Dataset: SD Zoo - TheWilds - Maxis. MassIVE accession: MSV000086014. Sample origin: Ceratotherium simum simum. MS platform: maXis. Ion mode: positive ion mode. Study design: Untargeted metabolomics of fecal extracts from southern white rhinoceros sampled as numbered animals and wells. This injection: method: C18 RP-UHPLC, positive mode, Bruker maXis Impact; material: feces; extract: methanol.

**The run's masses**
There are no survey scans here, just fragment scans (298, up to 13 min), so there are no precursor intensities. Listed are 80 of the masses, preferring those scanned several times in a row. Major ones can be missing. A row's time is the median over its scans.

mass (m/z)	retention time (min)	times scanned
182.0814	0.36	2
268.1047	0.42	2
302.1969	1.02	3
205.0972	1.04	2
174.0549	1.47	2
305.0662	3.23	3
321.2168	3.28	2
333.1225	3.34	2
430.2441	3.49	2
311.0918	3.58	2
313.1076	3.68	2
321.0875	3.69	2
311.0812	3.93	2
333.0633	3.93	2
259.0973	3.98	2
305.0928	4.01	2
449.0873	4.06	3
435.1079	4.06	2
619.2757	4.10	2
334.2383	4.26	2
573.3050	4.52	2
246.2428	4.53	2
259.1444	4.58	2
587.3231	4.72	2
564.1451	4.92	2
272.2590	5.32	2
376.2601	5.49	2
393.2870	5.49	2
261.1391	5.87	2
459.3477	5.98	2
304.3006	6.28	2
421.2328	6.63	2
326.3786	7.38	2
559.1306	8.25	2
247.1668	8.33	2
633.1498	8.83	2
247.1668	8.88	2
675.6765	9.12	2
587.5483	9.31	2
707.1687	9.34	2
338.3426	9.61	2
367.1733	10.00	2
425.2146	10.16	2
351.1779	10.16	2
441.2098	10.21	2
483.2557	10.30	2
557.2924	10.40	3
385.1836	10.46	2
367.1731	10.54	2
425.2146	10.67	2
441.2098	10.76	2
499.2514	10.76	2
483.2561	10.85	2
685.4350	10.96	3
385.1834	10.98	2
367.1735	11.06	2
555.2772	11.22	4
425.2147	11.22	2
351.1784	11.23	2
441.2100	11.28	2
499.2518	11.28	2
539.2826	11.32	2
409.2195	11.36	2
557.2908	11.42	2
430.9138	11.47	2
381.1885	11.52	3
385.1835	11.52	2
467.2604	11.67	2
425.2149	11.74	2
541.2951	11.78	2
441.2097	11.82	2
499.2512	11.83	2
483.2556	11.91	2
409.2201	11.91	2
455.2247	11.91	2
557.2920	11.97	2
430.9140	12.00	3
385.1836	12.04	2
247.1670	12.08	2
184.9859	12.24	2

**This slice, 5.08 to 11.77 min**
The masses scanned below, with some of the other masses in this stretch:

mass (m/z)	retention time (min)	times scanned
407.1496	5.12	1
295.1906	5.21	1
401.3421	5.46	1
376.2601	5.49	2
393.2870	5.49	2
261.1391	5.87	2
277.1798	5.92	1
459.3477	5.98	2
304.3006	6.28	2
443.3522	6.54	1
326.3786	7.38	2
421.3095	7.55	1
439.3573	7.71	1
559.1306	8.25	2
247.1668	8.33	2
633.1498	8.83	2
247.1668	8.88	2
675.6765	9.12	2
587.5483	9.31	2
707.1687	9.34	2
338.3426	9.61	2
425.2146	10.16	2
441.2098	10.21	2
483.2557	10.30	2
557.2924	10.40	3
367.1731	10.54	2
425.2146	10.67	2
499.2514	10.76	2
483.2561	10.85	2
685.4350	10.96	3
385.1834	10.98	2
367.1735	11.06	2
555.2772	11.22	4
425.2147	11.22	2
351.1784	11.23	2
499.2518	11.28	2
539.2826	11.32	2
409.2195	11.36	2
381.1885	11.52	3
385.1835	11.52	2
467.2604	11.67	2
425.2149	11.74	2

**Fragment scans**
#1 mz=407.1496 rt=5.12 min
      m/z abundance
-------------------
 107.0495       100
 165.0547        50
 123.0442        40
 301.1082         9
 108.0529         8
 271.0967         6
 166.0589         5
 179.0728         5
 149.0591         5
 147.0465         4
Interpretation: Likely formula C24H22O6 ([M+H]+, ion C24H23O6+).
Peak assignments:
  107.0495 = C7H7O+
  149.0591 = C9H9O2+
  165.0547 = C9H9O3+
  271.0967 = C16H15O4+ (loss of C8H8O2)
  301.1082 = C17H17O5+ (loss of C7H6O)

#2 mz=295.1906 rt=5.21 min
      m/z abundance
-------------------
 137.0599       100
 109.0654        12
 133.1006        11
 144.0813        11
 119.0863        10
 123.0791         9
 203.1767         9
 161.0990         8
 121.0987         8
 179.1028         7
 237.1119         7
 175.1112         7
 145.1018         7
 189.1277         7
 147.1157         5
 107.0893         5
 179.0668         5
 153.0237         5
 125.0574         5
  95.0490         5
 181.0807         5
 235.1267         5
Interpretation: Likely formula C17H26O4 ([M+H]+, ion C17H27O4+). A better scan would help confirm this.
Peak assignments:
  95.0490 = C6H7O+
  109.0654 = C7H9O+ (loss of C10H18O3)
  119.0863 = C9H11+ (loss of C8H16O4)
  133.1006 = C10H13+ (loss of C7H14O4)
  145.1018 = C11H13+ (loss of C6H14O4)
  175.1112 = C12H15O+ (loss of C5H12O3)
  189.1277 = C13H17O+ (loss of C4H10O3)

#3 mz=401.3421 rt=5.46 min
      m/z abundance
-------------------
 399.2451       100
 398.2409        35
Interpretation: Ion formula probably C27H45O2+. Some main peaks are unassigned, so the spectrum may be mixed.

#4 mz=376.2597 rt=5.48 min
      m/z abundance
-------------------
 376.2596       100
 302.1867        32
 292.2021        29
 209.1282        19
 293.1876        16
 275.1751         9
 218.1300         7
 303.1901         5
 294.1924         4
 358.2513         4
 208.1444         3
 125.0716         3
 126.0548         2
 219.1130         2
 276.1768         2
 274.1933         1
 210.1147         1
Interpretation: Composition C21H34N3O3+; not identified further.
Peak assignments:
  125.0716 = C6H9N2O+
  126.0548 = C6H8NO2+
  208.1444 = C11H18N3O+ (loss of C10H16O2)
  209.1282 = C11H17N2O2+ (loss of C10H17NO)
  218.1300 = C12H16N3O+ (loss of C9H18O2)
  219.1130 = C12H15N2O2+ (loss of C9H19NO)
  275.1751 = C16H23N2O2+ (loss of C5H11NO)
  292.2021 = C16H26N3O2+ (loss of C5H8O)
  293.1876 = C16H25N2O3+ (loss of C5H9N)
  302.1867 = C17H24N3O2+ (loss of C4H10O)
  376.2596 = C21H34N3O3+ (precursor)

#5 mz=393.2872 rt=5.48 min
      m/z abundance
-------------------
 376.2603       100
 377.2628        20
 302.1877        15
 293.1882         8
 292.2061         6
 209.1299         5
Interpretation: [M+NH4]+ of C21H33N3O3; best candidate, uncertain: CC(C)(C)C(=O)Nc1cc(NC(=O)C(C)(C)C)cc(NC(=O)C(C)(C)C)c1. Likely class: Benzene and substituted derivatives.
Peak assignments:
  209.1299 = C11H17N2O2+ (loss of C10H20N2O)
  302.1877 = C19H26O3+•
  376.2603 = C21H34N3O3+ (loss of NH3)
Structure candidates for C21H33N3O3 [M+NH4]+, most likely first:
  CC(C)(C)C(=O)Nc1cc(NC(=O)C(C)(C)C)cc(NC(=O)C(C)(C)C)c1, p=67%
  N-[3,5-bis(2-methylbutanoylamino)phenyl]-2-methylbutanamide, CCC(C)C(=O)Nc1cc(NC(=O)C(C)CC)cc(NC(=O)C(C)CC)c1, p=5%
  something else, p=28%

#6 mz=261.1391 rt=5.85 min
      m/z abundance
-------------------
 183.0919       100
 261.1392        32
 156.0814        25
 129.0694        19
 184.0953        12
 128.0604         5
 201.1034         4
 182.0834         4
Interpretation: Mass differences fit C6H6 to 183.0919. Ranked ion formulas (unconfirmed): C18H17N2+, score 0.83. Top candidate: [M+H]+ of C18H16N2. Under C18H17N2+: fragments: 183.0919 C12H11N2+, 156.0814 C11H10N+, 129.0694 C10H9+.

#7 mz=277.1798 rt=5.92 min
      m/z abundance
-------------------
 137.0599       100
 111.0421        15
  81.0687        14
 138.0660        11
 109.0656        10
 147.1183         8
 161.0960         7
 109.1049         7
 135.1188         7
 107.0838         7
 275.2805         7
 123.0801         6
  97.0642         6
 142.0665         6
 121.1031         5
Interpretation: Composition C17H25O3+; not identified further. Another ion of the same compound would help confirm this.
Peak assignments:
  97.0642 = C6H9O+ (loss of C11H16O2)
  109.0656 = C7H9O+ (loss of C10H16O2)
  123.0801 = C8H11O+ (loss of C9H14O2)
  161.0960 = C11H13O+ (loss of C6H12O2)

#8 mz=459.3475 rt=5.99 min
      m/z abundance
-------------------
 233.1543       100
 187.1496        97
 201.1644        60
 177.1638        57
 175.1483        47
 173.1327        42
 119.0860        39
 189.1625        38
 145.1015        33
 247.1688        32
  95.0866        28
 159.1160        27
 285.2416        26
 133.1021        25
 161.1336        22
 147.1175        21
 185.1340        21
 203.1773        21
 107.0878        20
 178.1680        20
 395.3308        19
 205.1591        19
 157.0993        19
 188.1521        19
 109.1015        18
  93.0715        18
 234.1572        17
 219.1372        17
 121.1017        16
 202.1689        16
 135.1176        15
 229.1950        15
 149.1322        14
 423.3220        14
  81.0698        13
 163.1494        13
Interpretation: Likely formula C29H46O4 ([M+H]+, ion C29H47O4+).
Peak assignments:
  81.0698 = C6H9+
  95.0866 = C7H11+
  109.1015 = C8H13+
  119.0860 = C9H11+
  121.1017 = C9H13+
  133.1021 = C10H13+
  135.1176 = C10H15+
  145.1015 = C11H13+
  147.1175 = C11H15+
  149.1322 = C11H17+
  161.1336 = C12H17+
  163.1494 = C12H19+
  173.1327 = C13H17+
  175.1483 = C13H19+
  177.1638 = C13H21+
  187.1496 = C14H19+
  201.1644 = C15H21+
  205.1591 = C14H21O+
  229.1950 = C17H25+
  233.1543 = C15H21O2+
  395.3308 = C28H43O+ (loss of CH2O2 + H2O)

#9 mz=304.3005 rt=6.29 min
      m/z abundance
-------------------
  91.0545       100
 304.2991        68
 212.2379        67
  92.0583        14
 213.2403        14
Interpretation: [M]+ of C21H38N: Benzododecinium, CCCCCCCCCCCC[N+](C)(C)Cc1ccccc1, or an isomer much like it.
Peak assignments:
  91.0545 = C7H7+
  212.2379 = C14H30N+ (loss of C7H8)
  304.2991 = C21H38N+ (precursor)

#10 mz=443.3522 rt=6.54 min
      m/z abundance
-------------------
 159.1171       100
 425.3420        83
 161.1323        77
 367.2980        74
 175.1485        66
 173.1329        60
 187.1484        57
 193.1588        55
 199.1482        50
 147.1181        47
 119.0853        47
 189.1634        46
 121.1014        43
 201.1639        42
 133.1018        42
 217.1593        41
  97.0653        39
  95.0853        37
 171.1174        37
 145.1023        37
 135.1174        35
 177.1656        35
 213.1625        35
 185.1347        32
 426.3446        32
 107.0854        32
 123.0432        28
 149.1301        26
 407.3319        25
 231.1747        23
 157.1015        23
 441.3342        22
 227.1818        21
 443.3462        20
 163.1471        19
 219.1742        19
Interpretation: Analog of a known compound (C=C(C)C1CCC2(C(=O)O)CCC3(C)C(CCC4C5(C)CCC(=O)C(C)(C)C5C(O)CC43C)C12); mass difference -27.9949, -CO. So [M+H]+ of C29H46O3. The scaffold is a hypothesis.
Peak assignments:
  95.0853 = C7H11+
  107.0854 = C8H11+
  119.0853 = C9H11+
  121.1014 = C9H13+
  133.1018 = C10H13+
  135.1174 = C10H15+
  145.1023 = C11H13+
  147.1181 = C11H15+
  157.1015 = C12H13+
  159.1171 = C12H15+
  161.1323 = C12H17+
  171.1174 = C13H15+
  173.1329 = C13H17+
  175.1485 = C13H19+
  187.1484 = C14H19+
  189.1634 = C14H21+
  193.1588 = C13H21O+
  199.1482 = C15H19+
  201.1639 = C15H21+
  217.1593 = C15H21O+
  219.1742 = C15H23O+
  231.1747 = C16H23O+
  407.3319 = C29H43O+ (loss of 2 H2O)
  425.3420 = C29H45O2+ (loss of H2O)

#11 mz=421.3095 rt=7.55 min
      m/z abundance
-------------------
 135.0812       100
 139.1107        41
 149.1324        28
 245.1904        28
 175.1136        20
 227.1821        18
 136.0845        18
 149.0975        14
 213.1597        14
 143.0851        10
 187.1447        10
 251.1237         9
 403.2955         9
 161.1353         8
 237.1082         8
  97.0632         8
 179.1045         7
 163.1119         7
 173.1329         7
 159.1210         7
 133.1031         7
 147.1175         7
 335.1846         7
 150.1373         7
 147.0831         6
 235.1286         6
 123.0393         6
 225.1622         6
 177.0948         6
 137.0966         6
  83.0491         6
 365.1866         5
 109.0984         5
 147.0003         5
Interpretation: By mass alone: 173.1329 C13H17+, 163.1119 C11H15O+, 149.1324 C11H17+, 147.1175 C11H15+, 137.0966 C9H13O+, 135.0812 C9H11O+, 83.0491 C5H7O+.

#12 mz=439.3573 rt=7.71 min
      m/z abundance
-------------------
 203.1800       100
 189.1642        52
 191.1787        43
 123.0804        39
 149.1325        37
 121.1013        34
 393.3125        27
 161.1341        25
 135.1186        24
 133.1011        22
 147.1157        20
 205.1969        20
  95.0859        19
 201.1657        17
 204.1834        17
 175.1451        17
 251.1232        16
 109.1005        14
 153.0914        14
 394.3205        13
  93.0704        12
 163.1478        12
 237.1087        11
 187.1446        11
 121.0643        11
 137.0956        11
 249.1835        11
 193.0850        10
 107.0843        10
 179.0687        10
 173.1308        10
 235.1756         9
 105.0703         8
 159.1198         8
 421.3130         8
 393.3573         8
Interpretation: Composition C30H47O2+; not identified further.
Peak assignments:
  93.0704 = C7H9+
  95.0859 = C7H11+
  105.0703 = C8H9+
  109.1005 = C8H13+
  121.0643 = C8H9O+
  121.1013 = C9H13+
  123.0804 = C8H11O+
  133.1011 = C10H13+
  137.0956 = C9H13O+
  149.1325 = C11H17+
  153.0914 = C9H13O2+
  163.1478 = C12H19+
  189.1642 = C14H21+
  203.1800 = C15H23+
Structure candidates for C30H48O3 [M+H-H2O]+, most likely first:
  Oleanolic acid, CC1(C)CCC2(C(=O)O)CCC3(C)C(=CCC4C5(C)CCC(O)C(C)(C)C5CCC43C)C2C1, p=7%
  Katonic acid, CC1(C(=O)O)CCC2(C)CCC3(C)C(=CCC4C5(C)CCC(O)C(C)(C)C5CCC43C)C2C1, p=3%
  something else, p=90%

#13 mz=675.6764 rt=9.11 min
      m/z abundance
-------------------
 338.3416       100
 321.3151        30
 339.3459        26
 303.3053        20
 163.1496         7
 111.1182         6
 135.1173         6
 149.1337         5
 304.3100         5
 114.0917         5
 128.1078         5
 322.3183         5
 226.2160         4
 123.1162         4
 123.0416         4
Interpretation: Composition C44H87N2O2+; not identified further.
Peak assignments:
  114.0917 = C6H12NO+
  123.1162 = C9H15+
  128.1078 = C7H14NO+
  135.1173 = C10H15+
  149.1337 = C11H17+
  303.3053 = C22H39+
  321.3151 = C22H41O+
  338.3416 = C22H44NO+

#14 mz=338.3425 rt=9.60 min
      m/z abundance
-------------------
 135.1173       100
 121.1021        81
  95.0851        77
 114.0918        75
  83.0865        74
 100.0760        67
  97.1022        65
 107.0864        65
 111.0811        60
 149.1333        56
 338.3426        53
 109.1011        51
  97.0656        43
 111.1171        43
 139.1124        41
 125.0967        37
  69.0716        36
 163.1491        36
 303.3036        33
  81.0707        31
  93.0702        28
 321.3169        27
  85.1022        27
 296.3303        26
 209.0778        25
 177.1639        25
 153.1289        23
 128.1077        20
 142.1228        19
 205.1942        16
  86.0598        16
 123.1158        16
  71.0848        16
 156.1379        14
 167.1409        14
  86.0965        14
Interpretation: C22H43NO, seen as [M+H]+: FA 22:1 amide.
Peak assignments:
  71.0848 = C5H11+
  81.0707 = C6H9+
  83.0865 = C6H11+
  85.1022 = C6H13+
  86.0598 = C4H8NO+
  93.0702 = C7H9+
  95.0851 = C7H11+
  97.0656 = C6H9O+
  97.1022 = C7H13+
  100.0760 = C5H10NO+
  107.0864 = C8H11+
  109.1011 = C8H13+
  111.0811 = C7H11O+
  111.1171 = C8H15+
  114.0918 = C6H12NO+
  121.1021 = C9H13+
  125.0967 = C8H13O+
  128.1077 = C7H14NO+
  135.1173 = C10H15+
  139.1124 = C9H15O+ (loss of C13H29N)
  142.1228 = C8H16NO+ (loss of C14H28)
  149.1333 = C11H17+
  156.1379 = C9H18NO+ (loss of C13H26)
  163.1491 = C12H19+
  177.1639 = C13H21+
  321.3169 = C22H41O+ (loss of NH3)
  338.3426 = C22H44NO+ (precursor)

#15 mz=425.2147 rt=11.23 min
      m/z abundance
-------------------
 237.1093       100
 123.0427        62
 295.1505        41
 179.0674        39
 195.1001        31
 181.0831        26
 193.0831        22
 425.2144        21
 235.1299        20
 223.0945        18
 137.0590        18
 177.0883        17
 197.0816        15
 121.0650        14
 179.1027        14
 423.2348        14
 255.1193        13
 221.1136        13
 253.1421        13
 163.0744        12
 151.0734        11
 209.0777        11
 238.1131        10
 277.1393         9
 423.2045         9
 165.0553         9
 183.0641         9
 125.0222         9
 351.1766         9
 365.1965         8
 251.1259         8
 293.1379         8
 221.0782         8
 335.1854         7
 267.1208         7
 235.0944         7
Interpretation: Likely formula C20H34O8 ([M+Na]+, ion C20H34NaO8+).
Peak assignments:
  121.0650 = C8H9O+
  125.0222 = C4H6NaO3+
  151.0734 = C7H12NaO2+
  165.0553 = C9H9O3+
  177.0883 = C9H14NaO2+
  179.0674 = C8H12NaO3+
  183.0641 = C7H12NaO4+
  193.0831 = C9H14NaO3+
  195.1001 = C9H16NaO3+
  197.0816 = C10H13O4+
  221.0782 = C10H14NaO4+
  223.0945 = C10H16NaO4+
  235.0944 = C11H16NaO4+ (loss of C9H18O4)
  251.1259 = C12H20NaO4+ (loss of C8H14O4)
  253.1421 = C12H22NaO4+ (loss of C8H12O4)
  267.1208 = C12H20NaO5+ (loss of C8H14O3)
  335.1854 = C19H27O5+
  365.1965 = C20H29O6+
  425.2144 = C20H34NaO8+ (precursor)

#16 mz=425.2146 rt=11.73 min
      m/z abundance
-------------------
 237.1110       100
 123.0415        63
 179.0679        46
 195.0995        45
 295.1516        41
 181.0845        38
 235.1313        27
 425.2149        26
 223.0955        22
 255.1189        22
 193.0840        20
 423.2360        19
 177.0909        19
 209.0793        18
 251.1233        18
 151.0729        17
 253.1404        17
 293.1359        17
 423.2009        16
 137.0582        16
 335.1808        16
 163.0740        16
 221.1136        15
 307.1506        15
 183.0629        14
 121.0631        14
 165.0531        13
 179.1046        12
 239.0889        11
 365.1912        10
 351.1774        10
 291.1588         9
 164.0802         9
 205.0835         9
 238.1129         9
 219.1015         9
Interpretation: Likely formula C20H34O8 ([M+Na]+, ion C20H34NaO8+).
Peak assignments:
  121.0631 = C6H10NaO+
  151.0729 = C7H12NaO2+
  163.0740 = C8H12NaO2+
  165.0531 = C7H10NaO3+
  177.0909 = C11H13O2+
  179.0679 = C8H12NaO3+
  179.1046 = C9H16NaO2+
  183.0629 = C7H12NaO4+
  193.0840 = C9H14NaO3+
  195.0995 = C9H16NaO3+
  205.0835 = C10H14NaO3+
  209.0793 = C9H14NaO4+
  219.1015 = C13H15O3+
  223.0955 = C10H16NaO4+
  235.1313 = C12H20NaO3+ (loss of C8H14O5)
  239.0889 = C10H16NaO5+ (loss of C10H18O3)
  291.1588 = C17H23O4+
  293.1359 = C14H22NaO5+ (loss of C6H12O3)
  295.1516 = C14H24NaO5+ (loss of C6H10O3)
  351.1774 = C17H28NaO6+ (loss of C3H6O2)
  425.2149 = C20H34NaO8+ (precursor)

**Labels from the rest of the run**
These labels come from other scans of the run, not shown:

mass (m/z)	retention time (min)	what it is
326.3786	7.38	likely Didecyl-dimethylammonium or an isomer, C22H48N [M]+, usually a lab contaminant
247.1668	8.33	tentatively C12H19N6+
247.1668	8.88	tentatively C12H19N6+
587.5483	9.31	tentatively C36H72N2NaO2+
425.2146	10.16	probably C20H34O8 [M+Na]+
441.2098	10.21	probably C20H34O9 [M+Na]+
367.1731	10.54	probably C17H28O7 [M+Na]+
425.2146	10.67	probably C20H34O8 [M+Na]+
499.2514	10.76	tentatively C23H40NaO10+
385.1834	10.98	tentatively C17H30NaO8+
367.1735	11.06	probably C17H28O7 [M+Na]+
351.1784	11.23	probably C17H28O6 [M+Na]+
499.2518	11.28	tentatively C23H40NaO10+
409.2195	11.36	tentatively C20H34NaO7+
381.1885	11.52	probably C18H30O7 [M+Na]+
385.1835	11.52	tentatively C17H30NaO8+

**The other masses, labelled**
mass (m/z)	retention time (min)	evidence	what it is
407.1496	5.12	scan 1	probably C24H22O6 [M+H]+
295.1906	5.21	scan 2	probably C17H26O4 [M+H]+
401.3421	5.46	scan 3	tentatively C27H45O2+ (the spectrum may be mixed)
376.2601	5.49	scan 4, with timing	probably [M+H]+ of the molecule that gives 393.2870 (C21H33N3O3), usually a lab contaminant
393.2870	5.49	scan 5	tentatively CC(C)(C)C(=O)Nc1cc(NC(=O)C(C)(C)C)cc(NC(=O)C(C)(C)C)c1, C21H33N3O3 [M+NH4]+, usually a lab contaminant
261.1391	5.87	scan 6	no label
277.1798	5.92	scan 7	probably C17H25O3+
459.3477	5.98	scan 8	probably C29H46O4 [M+H]+
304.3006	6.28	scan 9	Benzododecinium or an isomer, C21H38N [M]+, usually a lab contaminant
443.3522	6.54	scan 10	probably C29H46O3 [M+H]+
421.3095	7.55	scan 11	no label
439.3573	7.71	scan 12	C30H47O2+
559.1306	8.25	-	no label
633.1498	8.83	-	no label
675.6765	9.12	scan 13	C44H87N2O2+
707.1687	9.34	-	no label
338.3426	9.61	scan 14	putatively FA 22:1 amide, C22H43NO [M+H]+, usually a lab contaminant
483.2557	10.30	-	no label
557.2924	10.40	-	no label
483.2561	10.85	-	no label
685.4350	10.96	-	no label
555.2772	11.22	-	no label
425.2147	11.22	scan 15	probably C20H34O8 [M+Na]+
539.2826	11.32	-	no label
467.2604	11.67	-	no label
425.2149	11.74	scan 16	probably C20H34O8 [M+Na]+

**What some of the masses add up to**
- At 5.49 min, 2 masses probably come from one molecule, tentatively CC(C)(C)C(=O)Nc1cc(NC(=O)C(C)(C)C)cc(NC(=O)C(C)(C)C)c1 (C21H33N3O3), usually a lab contaminant: 393.2870 [M+NH4]+ and 376.2601 [M+H]+.